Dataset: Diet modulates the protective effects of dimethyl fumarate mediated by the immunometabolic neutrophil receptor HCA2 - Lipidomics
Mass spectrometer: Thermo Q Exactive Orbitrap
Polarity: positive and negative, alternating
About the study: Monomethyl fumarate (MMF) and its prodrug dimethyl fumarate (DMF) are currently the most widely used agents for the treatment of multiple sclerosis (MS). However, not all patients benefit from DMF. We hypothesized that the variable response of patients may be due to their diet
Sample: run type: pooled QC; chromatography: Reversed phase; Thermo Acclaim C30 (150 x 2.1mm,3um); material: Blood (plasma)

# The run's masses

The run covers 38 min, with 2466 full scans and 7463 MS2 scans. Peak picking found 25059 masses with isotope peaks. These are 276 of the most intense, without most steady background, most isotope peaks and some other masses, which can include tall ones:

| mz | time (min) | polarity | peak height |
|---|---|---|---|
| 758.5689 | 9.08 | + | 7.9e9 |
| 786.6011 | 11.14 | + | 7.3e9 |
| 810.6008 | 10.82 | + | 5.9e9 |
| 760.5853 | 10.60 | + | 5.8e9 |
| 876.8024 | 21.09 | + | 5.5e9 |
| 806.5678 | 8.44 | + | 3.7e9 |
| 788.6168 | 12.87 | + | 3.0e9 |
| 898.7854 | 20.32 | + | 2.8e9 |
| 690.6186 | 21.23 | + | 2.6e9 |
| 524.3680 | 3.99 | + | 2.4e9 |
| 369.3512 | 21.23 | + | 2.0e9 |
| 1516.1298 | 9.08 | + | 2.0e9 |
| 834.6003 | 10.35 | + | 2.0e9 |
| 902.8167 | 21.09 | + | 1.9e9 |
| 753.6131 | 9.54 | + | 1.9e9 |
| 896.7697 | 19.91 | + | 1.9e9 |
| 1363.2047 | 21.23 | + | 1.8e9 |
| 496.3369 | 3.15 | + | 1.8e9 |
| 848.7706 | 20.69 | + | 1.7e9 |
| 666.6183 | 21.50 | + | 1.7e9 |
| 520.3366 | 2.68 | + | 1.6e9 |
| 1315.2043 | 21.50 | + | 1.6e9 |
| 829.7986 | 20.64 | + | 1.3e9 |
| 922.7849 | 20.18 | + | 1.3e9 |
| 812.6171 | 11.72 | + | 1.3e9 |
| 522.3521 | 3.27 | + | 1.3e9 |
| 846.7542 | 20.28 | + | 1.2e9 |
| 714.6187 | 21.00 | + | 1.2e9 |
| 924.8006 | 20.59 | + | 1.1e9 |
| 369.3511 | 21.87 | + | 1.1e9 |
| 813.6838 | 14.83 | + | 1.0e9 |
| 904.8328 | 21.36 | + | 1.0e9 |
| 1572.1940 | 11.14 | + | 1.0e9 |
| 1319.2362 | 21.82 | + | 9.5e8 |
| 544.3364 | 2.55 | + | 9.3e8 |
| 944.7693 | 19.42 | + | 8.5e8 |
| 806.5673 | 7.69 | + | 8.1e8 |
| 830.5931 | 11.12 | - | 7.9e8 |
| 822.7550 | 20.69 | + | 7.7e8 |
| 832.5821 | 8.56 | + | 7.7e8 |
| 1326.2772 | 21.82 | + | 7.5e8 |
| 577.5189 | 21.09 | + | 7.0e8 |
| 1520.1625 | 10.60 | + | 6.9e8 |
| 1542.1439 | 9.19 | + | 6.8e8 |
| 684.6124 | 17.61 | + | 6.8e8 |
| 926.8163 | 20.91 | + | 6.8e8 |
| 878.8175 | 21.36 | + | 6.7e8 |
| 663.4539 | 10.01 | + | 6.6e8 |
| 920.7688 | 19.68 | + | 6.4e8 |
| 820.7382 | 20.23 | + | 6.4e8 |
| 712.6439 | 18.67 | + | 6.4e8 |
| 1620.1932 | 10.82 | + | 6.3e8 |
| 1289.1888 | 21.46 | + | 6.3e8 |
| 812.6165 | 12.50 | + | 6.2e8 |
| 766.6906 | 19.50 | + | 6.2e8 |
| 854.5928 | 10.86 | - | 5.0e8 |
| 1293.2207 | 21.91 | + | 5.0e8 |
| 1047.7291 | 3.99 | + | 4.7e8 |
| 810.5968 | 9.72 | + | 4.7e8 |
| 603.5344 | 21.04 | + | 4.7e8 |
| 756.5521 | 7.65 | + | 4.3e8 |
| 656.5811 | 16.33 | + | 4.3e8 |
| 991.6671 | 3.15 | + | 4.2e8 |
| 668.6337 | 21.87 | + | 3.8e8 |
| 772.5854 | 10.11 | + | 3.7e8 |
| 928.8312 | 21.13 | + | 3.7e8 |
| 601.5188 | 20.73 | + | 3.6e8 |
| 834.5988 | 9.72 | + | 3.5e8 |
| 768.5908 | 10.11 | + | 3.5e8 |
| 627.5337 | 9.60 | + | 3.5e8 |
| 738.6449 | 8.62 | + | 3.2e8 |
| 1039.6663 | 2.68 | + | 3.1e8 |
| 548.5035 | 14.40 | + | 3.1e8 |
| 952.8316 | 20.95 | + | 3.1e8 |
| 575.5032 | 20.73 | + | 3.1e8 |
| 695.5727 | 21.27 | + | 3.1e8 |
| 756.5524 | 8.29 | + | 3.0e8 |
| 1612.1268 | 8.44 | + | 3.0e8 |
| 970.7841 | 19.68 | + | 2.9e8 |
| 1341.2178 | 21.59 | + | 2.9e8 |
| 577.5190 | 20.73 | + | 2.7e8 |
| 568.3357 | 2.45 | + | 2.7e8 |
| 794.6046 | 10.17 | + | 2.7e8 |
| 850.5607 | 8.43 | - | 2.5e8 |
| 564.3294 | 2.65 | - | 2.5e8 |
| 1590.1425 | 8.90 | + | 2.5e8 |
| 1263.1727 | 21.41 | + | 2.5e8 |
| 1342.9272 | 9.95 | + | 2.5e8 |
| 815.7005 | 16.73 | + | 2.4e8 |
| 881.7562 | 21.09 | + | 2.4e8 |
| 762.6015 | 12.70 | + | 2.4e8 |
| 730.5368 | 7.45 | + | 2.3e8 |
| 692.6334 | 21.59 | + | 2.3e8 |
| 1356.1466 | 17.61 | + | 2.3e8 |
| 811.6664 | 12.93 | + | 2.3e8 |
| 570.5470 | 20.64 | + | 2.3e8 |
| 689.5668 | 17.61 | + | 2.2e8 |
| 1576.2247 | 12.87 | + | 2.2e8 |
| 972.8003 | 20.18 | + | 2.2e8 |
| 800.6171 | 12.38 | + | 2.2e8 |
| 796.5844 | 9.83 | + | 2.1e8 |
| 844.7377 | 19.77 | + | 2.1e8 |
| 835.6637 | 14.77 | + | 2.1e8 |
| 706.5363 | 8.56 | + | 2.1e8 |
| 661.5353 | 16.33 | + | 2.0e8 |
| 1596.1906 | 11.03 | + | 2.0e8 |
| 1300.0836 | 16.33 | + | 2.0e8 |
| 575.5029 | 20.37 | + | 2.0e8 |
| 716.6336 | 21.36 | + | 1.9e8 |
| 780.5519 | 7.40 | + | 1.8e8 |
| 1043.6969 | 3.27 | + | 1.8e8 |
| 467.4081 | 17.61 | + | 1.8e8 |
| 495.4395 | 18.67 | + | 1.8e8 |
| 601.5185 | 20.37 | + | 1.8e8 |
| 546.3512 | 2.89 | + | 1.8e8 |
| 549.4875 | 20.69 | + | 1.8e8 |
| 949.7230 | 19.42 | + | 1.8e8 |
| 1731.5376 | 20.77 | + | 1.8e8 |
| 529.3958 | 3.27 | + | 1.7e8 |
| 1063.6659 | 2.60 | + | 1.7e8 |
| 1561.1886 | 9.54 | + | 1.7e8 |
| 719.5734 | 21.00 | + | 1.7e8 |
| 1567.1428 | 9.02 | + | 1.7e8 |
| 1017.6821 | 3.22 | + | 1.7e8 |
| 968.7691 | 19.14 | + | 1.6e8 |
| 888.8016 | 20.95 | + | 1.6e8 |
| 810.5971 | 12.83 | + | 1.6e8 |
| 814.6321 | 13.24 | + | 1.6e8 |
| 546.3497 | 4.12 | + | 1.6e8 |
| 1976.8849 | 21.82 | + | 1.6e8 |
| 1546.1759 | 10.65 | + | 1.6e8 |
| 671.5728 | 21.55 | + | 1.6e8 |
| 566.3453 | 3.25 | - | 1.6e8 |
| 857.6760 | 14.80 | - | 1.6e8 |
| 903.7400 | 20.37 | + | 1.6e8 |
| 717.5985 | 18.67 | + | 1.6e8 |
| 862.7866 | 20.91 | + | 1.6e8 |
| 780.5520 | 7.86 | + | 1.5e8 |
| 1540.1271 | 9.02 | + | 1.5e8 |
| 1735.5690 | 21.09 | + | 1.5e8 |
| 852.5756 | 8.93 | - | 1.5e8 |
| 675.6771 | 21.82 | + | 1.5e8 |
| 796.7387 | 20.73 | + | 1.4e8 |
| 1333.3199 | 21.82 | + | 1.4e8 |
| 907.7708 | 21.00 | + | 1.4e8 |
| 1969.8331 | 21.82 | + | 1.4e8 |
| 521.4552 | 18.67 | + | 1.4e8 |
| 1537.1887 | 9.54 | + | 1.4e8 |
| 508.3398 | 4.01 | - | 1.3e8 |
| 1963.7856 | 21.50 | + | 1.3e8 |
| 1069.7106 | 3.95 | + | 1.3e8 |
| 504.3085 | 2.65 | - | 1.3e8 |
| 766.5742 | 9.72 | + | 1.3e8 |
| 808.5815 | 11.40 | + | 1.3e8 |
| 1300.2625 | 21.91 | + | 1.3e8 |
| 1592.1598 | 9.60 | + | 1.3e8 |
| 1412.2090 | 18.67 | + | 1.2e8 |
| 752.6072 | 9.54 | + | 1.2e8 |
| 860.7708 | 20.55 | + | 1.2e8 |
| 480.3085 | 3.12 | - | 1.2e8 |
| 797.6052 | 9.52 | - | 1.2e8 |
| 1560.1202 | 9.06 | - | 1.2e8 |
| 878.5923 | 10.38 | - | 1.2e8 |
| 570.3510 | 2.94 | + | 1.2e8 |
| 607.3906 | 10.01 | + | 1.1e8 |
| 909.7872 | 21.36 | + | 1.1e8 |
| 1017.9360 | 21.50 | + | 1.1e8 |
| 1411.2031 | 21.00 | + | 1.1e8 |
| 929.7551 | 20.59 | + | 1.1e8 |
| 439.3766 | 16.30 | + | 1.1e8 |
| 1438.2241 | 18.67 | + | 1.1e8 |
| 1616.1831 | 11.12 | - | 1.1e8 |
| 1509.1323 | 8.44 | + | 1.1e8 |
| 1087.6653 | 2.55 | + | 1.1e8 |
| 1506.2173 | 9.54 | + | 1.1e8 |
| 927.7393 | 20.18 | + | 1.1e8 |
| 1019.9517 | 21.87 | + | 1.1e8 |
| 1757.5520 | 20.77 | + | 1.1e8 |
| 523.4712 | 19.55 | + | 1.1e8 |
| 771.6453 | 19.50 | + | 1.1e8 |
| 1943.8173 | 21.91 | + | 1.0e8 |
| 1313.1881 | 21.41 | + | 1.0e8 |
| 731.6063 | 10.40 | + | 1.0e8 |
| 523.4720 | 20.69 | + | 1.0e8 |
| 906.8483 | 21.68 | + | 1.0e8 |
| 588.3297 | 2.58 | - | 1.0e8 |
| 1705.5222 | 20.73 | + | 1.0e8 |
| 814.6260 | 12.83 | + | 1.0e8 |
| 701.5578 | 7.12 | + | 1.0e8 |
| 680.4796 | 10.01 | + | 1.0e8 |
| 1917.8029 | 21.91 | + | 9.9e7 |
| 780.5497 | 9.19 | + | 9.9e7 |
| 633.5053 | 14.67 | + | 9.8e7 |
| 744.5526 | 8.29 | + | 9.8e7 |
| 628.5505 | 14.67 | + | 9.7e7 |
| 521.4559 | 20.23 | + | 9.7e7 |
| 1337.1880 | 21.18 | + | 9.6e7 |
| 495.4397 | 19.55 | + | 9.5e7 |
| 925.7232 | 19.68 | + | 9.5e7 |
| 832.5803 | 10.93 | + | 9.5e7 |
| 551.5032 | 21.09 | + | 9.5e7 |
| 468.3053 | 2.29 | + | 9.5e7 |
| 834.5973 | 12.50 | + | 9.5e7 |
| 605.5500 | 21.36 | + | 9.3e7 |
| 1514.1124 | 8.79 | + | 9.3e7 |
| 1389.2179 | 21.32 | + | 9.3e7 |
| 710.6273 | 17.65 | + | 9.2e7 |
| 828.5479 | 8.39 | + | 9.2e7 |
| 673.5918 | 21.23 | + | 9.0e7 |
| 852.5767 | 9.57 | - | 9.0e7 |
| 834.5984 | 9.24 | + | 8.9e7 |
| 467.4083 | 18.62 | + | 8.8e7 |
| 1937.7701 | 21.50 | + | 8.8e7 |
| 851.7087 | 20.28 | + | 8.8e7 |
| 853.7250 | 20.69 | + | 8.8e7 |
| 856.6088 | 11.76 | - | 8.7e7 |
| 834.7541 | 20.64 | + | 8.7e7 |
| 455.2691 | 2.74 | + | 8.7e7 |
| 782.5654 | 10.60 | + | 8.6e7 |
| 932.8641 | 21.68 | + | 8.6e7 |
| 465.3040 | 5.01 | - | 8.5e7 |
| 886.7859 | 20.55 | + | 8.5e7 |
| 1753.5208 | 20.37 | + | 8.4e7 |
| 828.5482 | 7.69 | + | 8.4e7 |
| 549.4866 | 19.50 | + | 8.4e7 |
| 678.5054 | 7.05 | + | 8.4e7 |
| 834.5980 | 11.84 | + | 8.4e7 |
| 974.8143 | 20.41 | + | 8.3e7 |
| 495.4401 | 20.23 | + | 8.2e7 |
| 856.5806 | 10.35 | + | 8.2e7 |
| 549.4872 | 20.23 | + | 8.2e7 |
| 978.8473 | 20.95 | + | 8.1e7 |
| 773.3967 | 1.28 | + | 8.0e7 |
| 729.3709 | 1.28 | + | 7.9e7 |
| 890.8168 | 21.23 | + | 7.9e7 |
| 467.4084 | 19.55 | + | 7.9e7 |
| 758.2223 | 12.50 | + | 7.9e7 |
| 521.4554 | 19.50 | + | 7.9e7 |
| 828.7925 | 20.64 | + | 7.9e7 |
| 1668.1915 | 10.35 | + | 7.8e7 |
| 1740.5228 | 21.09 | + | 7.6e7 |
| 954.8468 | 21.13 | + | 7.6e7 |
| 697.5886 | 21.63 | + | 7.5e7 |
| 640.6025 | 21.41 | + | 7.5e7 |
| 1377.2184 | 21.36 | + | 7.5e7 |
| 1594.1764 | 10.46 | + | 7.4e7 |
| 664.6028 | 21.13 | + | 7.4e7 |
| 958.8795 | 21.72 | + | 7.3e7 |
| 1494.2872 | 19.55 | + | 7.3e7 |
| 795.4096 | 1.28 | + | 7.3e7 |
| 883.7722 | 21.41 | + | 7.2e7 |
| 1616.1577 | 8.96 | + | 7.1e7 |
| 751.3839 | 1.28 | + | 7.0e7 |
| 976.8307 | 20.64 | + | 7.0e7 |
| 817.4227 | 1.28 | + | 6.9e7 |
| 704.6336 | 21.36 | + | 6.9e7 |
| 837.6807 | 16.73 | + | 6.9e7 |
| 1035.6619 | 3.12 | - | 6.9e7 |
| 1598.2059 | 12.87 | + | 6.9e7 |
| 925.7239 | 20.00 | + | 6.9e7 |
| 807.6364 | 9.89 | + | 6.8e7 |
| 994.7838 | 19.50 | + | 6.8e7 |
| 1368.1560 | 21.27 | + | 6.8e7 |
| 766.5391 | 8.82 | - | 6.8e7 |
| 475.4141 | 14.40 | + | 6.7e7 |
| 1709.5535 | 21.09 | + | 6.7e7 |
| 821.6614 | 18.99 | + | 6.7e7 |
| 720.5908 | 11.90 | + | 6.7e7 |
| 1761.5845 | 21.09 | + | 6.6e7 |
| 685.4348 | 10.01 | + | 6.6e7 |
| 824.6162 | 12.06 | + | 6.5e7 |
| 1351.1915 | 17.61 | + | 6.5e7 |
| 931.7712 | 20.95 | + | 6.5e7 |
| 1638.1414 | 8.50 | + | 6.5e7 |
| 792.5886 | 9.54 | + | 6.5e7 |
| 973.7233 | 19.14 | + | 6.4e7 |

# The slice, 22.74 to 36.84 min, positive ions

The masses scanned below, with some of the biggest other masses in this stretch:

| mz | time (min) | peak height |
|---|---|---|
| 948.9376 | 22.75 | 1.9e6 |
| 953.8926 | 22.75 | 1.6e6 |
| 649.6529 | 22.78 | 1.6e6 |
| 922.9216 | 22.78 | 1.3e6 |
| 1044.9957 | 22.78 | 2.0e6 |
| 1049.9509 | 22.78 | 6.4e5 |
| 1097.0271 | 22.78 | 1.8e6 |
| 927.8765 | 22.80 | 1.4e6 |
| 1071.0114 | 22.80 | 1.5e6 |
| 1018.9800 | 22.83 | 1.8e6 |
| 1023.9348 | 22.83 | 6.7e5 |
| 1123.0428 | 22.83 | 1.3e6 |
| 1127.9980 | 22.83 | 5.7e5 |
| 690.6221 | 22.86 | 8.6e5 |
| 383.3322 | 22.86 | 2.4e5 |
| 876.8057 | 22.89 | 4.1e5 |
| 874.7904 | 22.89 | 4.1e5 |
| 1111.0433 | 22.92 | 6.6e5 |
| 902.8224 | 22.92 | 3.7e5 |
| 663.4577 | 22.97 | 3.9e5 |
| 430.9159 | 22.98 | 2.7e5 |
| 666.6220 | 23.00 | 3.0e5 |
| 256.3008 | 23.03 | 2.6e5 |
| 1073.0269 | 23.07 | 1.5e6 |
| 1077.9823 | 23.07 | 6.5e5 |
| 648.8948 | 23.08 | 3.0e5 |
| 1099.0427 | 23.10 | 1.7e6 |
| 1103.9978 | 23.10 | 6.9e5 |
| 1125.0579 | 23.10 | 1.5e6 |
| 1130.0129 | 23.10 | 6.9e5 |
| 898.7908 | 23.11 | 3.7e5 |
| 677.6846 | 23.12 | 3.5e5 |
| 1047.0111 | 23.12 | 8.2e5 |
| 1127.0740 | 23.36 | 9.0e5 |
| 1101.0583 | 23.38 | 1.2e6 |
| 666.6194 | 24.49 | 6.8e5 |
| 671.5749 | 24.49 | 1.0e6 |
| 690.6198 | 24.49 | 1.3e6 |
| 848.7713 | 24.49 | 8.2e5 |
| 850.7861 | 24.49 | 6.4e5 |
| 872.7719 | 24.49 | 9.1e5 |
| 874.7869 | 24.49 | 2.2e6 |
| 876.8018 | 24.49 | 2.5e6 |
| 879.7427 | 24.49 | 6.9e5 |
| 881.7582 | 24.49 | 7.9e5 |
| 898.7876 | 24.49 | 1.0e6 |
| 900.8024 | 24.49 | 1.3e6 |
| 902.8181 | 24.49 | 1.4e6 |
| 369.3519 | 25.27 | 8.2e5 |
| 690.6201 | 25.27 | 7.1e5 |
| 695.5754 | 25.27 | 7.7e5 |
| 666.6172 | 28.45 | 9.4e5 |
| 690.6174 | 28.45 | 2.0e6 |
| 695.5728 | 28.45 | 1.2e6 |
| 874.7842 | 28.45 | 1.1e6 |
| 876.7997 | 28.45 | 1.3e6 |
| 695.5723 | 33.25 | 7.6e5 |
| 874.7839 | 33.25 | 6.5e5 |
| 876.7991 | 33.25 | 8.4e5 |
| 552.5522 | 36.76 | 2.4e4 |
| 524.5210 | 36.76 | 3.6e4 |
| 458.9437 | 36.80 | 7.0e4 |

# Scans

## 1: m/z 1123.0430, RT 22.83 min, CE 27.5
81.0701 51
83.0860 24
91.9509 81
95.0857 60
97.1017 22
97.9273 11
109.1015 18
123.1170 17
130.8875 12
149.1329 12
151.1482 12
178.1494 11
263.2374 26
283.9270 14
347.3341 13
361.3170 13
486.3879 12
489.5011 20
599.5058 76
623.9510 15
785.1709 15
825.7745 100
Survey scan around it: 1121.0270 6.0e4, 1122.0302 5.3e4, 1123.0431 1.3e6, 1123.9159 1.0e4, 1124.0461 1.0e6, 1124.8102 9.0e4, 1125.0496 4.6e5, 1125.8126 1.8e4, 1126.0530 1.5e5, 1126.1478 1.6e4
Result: Ion formula probably C73H136NO6+.
Annotated peaks: 81.0701 C6H9+; 83.0860 C6H11+; 95.0857 C7H11+; 97.1017 C7H13+; 109.1015 C8H13+; 123.1170 C9H15+; 149.1329 C11H17+; 151.1482 C11H19+; 263.2374 C18H31O+; 347.3341 C24H43O+; 486.3879 C35H50O+•; 489.5011 C34H65O+; 825.7745 C55H101O4+

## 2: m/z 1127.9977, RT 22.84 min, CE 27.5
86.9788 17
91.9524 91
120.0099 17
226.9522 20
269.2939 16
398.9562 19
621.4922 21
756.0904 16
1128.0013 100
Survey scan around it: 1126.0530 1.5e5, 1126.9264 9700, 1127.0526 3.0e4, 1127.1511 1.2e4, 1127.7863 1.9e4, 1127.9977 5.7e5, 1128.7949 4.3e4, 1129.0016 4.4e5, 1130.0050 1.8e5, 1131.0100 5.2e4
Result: Ion formula probably C73H132NaO6+. Another ion of the same compound would help confirm this. Much of the strong signal is not assigned to this ion.

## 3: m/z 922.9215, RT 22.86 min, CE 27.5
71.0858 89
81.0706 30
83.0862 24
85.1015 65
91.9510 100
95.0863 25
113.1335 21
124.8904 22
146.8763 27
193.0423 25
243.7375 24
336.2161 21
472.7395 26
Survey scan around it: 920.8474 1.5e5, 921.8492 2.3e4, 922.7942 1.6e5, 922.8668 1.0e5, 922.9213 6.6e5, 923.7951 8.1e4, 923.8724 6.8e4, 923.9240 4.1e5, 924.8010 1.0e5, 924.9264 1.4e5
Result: Low-mass fragments fit 113.1335 C8H17+, 95.0863 C7H11+, 85.1015 C6H13+, 83.0862 C6H11+, 81.0706 C6H9+, 71.0858 C5H11+.

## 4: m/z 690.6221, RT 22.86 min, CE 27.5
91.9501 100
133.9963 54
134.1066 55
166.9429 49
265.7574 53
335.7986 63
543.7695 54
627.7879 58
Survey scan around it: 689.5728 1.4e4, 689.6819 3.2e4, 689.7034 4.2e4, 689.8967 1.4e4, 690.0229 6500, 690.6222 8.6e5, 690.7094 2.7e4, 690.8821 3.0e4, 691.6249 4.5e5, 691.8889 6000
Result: Reads as inorganic or metal-containing ion. Confidence 0.65.

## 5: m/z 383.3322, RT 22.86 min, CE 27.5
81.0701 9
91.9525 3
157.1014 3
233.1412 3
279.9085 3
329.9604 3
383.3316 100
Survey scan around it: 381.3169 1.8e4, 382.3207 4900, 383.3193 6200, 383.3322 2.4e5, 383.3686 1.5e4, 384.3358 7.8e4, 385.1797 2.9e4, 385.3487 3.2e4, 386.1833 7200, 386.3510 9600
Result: Ion C27H43O+, likely [M+H]+ of C27H42O; structure open. Confidence 0.80. Class: Steroids and steroid derivatives. This scan alone may not settle the call.
Candidates for C27H42O [M+H]+, with the chance of each: 3,5-cholestadien-7-one, CC(C)CCCC(C)C1CCC2C3C(=O)C=C4C=CCCC4(C)C3CCC12C, p=0.15; CC(C)CCCC(C)C1CCC2C3=CC(=O)C45CC4CCC5(C)C3CCC21C, p=0.07; CC(C)CCCC(C)C1CCC2C3=CC=C4CC(=O)CCC4(C)C3CCC21C, p=0.06; CC(C)CCCC(C)C1CCC2C3=CC(=O)C4CC=CCC4(C)C3CCC21C, p=0.04; CC(C)CCCC(C)C1CCC2C3C(C=O)=C4C=CCCC4(C)C3CCC12C, p=0.04; not listed, p=0.64
Annotated peaks: 81.0701 C6H9+; 157.1014 C12H13+; 383.3316 C27H43O+ (precursor)

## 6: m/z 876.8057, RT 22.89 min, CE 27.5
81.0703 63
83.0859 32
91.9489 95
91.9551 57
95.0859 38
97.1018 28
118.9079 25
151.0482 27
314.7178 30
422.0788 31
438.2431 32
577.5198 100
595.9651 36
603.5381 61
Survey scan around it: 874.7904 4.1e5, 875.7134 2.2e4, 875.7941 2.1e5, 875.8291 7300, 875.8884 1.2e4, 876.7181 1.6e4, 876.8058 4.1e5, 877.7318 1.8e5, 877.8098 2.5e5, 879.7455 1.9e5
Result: Ion formula probably C55H106NO6+. Confidence 0.71.
Annotated peaks: 81.0703 C6H9+; 83.0859 C6H11+; 95.0859 C7H11+; 97.1018 C7H13+; 577.5198 C37H69O4+; 603.5381 C39H71O4+

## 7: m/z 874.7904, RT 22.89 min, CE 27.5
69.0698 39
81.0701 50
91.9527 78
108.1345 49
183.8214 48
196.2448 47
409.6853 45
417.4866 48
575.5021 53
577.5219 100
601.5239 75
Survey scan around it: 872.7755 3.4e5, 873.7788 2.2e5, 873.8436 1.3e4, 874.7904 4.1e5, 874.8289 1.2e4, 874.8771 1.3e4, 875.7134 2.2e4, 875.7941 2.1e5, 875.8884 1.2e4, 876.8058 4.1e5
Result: Ion C55H104NO6+, likely [M+NH4]+ of C55H100O6; structure open. Confidence 0.72.
Annotated peaks: 69.0698 C5H9+; 81.0701 C6H9+; 575.5021 C37H67O4+; 577.5219 C37H69O4+; 601.5239 C39H69O4+

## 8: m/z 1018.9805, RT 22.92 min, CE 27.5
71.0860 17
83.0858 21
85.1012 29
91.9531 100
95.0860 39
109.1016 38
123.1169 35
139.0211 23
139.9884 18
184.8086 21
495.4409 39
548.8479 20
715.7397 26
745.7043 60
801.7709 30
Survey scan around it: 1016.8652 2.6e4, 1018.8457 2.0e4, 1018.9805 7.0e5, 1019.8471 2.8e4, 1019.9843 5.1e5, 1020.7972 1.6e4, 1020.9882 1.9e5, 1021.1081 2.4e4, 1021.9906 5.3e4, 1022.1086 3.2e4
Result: Low-mass fragments fit 123.1169 C9H15+, 109.1016 C8H13+, 95.0860 C7H11+, 85.1012 C6H13+, 83.0858 C6H11+, 71.0860 C5H11+.

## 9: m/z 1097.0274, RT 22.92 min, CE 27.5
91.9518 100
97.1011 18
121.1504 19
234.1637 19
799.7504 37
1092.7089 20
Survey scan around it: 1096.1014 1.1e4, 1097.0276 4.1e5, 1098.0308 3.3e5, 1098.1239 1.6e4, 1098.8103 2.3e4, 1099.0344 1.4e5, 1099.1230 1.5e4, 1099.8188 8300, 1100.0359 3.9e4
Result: Ion formula probably C71H134NO6+. This scan alone may not settle the call. Much of the strong signal is not assigned to this ion.

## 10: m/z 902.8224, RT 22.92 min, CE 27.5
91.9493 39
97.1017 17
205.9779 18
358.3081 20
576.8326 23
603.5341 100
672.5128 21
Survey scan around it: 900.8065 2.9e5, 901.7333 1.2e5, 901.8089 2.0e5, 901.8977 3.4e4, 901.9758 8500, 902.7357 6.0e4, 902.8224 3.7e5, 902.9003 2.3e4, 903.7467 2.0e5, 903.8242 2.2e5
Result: Ion formula probably C57H108NO6+. This scan alone may not settle the call. Confidence 0.73.
Annotated peaks: 97.1017 C7H13+; 603.5341 C39H71O4+

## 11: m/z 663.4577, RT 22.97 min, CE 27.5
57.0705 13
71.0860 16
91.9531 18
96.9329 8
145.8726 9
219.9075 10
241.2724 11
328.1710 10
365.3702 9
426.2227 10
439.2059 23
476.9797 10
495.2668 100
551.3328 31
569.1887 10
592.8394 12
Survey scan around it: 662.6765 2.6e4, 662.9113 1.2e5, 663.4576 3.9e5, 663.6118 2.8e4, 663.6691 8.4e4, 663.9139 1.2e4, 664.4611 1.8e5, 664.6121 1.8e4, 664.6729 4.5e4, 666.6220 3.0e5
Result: [M+H]+ of C42H63O4P; best candidate, uncertain: Tris(2,4-di-tert-butylphenyl)phosphate, CC(C)(C)c1ccc(OP(=O)(Oc2ccc(C(C)(C)C)cc2C(C)(C)C)Oc2ccc(C(C)(C)C)cc2C(C)(C)C)c(C(C)(C)C)c1. This scan alone may not settle the call. Confidence 0.63.
Candidates for C42H63O4P [M+H]+, with the chance of each: Tris(2,4-di-tert-butylphenyl)phosphate, CC(C)(C)c1ccc(OP(=O)(Oc2ccc(C(C)(C)C)cc2C(C)(C)C)Oc2ccc(C(C)(C)C)cc2C(C)(C)C)c(C(C)(C)C)c1, p=0.63; tris(3,5-ditert-butylphenyl) phosphate, CC(C)(C)c1cc(OP(=O)(Oc2cc(C(C)(C)C)cc(C(C)(C)C)c2)Oc2cc(C(C)(C)C)cc(C(C)(C)C)c2)cc(C(C)(C)C)c1, p=0.05; not listed, p=0.32
Annotated peaks: 57.0705 C4H9+; 71.0860 C5H11+; 439.2059 C26H32O4P+; 495.2668 C30H40O4P+; 551.3328 C34H48O4P+

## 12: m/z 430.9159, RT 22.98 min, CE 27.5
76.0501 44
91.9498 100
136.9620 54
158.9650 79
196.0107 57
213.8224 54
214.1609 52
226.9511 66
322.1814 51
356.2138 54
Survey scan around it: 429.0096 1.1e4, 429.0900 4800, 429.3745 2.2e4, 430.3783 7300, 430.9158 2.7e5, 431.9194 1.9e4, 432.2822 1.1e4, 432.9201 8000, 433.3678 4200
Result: Reads as salt cluster ion. This scan alone may not settle the call. Confidence 0.92.

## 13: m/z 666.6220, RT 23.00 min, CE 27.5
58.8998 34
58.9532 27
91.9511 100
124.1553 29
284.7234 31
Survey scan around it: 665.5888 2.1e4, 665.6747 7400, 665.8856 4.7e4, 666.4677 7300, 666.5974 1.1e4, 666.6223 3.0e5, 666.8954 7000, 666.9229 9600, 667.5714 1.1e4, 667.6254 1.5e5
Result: Reads as inorganic or metal-containing ion. Confidence 0.65.

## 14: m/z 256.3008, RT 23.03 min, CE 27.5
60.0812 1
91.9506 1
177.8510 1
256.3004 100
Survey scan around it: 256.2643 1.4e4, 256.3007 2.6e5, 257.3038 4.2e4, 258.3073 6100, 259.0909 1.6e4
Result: Ion formula probably C17H38N+.

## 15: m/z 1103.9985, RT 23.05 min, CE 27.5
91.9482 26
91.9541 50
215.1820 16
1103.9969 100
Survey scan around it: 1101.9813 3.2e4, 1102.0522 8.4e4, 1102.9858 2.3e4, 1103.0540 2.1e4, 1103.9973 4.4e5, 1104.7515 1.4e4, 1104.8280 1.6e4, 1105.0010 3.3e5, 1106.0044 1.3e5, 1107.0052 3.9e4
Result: Ion formula probably C71H132NaO6+. Another ion of the same compound would help confirm this.

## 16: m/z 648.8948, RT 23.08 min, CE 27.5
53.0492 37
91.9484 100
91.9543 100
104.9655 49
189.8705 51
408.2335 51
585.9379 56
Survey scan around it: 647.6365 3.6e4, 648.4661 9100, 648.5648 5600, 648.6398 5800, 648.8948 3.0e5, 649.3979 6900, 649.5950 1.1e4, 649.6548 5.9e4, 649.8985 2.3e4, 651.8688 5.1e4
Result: Reads as inorganic or metal-containing ion. Confidence 0.65.

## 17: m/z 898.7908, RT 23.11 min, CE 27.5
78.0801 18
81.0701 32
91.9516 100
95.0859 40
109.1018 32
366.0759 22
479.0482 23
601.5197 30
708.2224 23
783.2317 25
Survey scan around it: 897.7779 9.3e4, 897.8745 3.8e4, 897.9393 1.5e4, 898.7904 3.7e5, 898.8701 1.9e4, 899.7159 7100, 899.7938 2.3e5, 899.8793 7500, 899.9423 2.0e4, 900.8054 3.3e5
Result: Composition C57H104NO6+; not identified further. This scan alone may not settle the call.

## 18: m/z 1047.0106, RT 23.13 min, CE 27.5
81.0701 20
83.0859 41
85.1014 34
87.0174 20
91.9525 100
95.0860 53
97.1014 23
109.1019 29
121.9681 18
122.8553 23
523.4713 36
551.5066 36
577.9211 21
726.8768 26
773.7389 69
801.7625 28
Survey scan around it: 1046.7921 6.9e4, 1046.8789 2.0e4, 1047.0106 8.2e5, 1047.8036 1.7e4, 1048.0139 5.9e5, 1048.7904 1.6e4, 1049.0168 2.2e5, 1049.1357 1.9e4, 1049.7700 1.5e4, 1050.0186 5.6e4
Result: Low-mass fragments fit 109.1019 C8H13+, 97.1014 C7H13+, 95.0860 C7H11+, 85.1014 C6H13+, 83.0859 C6H11+, 81.0701 C6H9+.

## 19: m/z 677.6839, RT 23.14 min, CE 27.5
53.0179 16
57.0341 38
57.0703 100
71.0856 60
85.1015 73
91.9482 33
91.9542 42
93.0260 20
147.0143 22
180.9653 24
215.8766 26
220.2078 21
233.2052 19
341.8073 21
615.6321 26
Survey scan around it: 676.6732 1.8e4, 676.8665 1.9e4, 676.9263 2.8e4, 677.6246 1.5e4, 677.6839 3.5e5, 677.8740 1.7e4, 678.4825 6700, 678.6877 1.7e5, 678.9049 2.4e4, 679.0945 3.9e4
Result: Low-mass fragments fit 85.1015 C6H13+, 71.0856 C5H11+, 57.0703 C4H9+, 57.0341 C3H5O+. Candidate ion formulas, none certain: C45H89O3+, score 0.18.

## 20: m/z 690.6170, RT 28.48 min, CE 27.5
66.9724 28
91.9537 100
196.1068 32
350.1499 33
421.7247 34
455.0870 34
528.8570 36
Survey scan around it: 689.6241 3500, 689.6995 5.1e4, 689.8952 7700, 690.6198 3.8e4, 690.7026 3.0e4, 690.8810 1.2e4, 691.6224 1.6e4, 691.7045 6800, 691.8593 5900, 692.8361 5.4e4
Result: Reads as inorganic or metal-containing ion. Confidence 0.65. The spectrum may be mixed.

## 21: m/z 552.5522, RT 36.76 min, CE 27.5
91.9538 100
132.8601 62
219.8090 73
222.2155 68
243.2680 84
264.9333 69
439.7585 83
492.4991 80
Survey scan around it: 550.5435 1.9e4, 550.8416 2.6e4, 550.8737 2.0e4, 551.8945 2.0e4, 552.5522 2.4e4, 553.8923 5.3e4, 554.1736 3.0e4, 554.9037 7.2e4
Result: Reads as inorganic or metal-containing ion. Confidence 0.65.

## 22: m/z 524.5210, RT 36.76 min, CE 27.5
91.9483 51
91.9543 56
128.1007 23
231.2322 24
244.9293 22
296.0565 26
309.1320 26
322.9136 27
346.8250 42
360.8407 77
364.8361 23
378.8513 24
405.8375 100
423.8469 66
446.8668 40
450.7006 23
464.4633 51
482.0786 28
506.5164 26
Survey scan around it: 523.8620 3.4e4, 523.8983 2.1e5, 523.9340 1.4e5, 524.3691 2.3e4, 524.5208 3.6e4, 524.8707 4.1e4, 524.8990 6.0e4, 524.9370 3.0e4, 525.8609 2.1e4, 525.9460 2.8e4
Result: Reads as inorganic or metal-containing ion. Confidence 0.65. The spectrum may be mixed.

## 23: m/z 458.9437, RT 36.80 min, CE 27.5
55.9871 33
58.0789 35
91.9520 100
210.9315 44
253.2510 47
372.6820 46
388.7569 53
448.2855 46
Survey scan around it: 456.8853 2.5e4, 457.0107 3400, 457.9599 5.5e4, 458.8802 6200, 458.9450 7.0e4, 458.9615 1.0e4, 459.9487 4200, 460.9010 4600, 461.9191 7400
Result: Reads as inorganic or metal-containing ion. Confidence 0.65.

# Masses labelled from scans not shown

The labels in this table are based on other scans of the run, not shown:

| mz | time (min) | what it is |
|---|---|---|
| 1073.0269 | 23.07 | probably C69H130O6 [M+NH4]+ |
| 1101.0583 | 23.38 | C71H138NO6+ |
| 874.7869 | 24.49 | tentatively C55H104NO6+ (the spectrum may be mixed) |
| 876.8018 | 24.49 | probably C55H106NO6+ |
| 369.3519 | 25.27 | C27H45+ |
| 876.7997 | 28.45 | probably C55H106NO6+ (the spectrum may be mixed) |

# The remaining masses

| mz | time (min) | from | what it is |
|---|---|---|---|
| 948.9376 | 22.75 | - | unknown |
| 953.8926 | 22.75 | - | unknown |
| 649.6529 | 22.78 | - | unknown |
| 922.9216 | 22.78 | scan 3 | unknown |
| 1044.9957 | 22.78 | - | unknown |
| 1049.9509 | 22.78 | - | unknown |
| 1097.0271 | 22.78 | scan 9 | tentatively C71H134NO6+ (the spectrum may be mixed) |
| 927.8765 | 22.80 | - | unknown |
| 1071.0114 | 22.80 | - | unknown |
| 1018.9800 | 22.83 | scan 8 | unknown |
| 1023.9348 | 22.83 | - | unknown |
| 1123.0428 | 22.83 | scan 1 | tentatively C73H136NO6+ |
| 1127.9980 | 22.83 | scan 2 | tentatively C73H132NaO6+ (the spectrum may be mixed) |
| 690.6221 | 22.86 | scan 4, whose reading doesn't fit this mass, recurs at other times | unknown (perhaps background, or a peak's tail) |
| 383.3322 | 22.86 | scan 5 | probably C27H42O [M+H]+ |
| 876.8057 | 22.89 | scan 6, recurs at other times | tentatively C55H106NO6+ (perhaps background, or a peak's tail) |
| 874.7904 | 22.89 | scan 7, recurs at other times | probably C55H100O6 [M+NH4]+ (perhaps background, or a peak's tail) |
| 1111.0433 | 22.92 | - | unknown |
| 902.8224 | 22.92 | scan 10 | tentatively C57H108NO6+ |
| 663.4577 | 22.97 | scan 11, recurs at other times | tentatively Tris(2,4-di-tert-butylphenyl)phosphate, C42H63O4P [M+H]+, usually a lab contaminant (perhaps background, or a peak's tail) |
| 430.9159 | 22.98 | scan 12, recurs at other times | probably a salt cluster ion (perhaps background, or a peak's tail) |
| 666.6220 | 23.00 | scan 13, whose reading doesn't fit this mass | unknown |
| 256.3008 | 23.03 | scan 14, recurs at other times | tentatively C17H38N+ (perhaps background, or a peak's tail) |
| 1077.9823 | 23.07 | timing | probably [M+Na]+ of the molecule that gives 1073.0269 (C69H130O6) |
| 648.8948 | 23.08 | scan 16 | probably an inorganic or metal-containing ion |
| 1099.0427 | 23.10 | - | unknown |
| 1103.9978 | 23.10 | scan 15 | tentatively C71H132NaO6+ |
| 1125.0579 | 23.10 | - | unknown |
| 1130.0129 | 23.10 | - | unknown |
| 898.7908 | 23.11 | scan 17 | probably C57H104NO6+ |
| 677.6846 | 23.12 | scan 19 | unknown |
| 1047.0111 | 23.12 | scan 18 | unknown |
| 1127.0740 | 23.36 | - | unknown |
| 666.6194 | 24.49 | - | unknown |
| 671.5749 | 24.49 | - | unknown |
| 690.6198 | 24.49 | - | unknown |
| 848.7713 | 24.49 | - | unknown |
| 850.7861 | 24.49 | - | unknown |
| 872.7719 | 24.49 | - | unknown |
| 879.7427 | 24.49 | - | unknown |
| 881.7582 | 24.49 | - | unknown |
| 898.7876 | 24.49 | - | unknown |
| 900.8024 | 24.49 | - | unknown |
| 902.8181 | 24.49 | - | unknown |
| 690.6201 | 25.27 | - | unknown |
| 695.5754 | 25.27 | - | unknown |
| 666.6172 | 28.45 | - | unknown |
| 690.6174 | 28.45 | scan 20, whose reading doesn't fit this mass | unknown |
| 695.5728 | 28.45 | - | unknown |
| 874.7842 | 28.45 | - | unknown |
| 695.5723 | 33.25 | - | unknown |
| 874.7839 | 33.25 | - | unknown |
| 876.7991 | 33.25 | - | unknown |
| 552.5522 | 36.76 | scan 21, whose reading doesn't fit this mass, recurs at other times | unknown (perhaps background, or a peak's tail) |
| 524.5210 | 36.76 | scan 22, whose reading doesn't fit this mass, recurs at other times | unknown (perhaps background, or a peak's tail) |
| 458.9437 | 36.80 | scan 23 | probably an inorganic or metal-containing ion |

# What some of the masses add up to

- At 23.07 min, 2 masses probably come from one molecule, C69H130O6: 1073.0269 [M+NH4]+ and 1077.9823 [M+Na]+.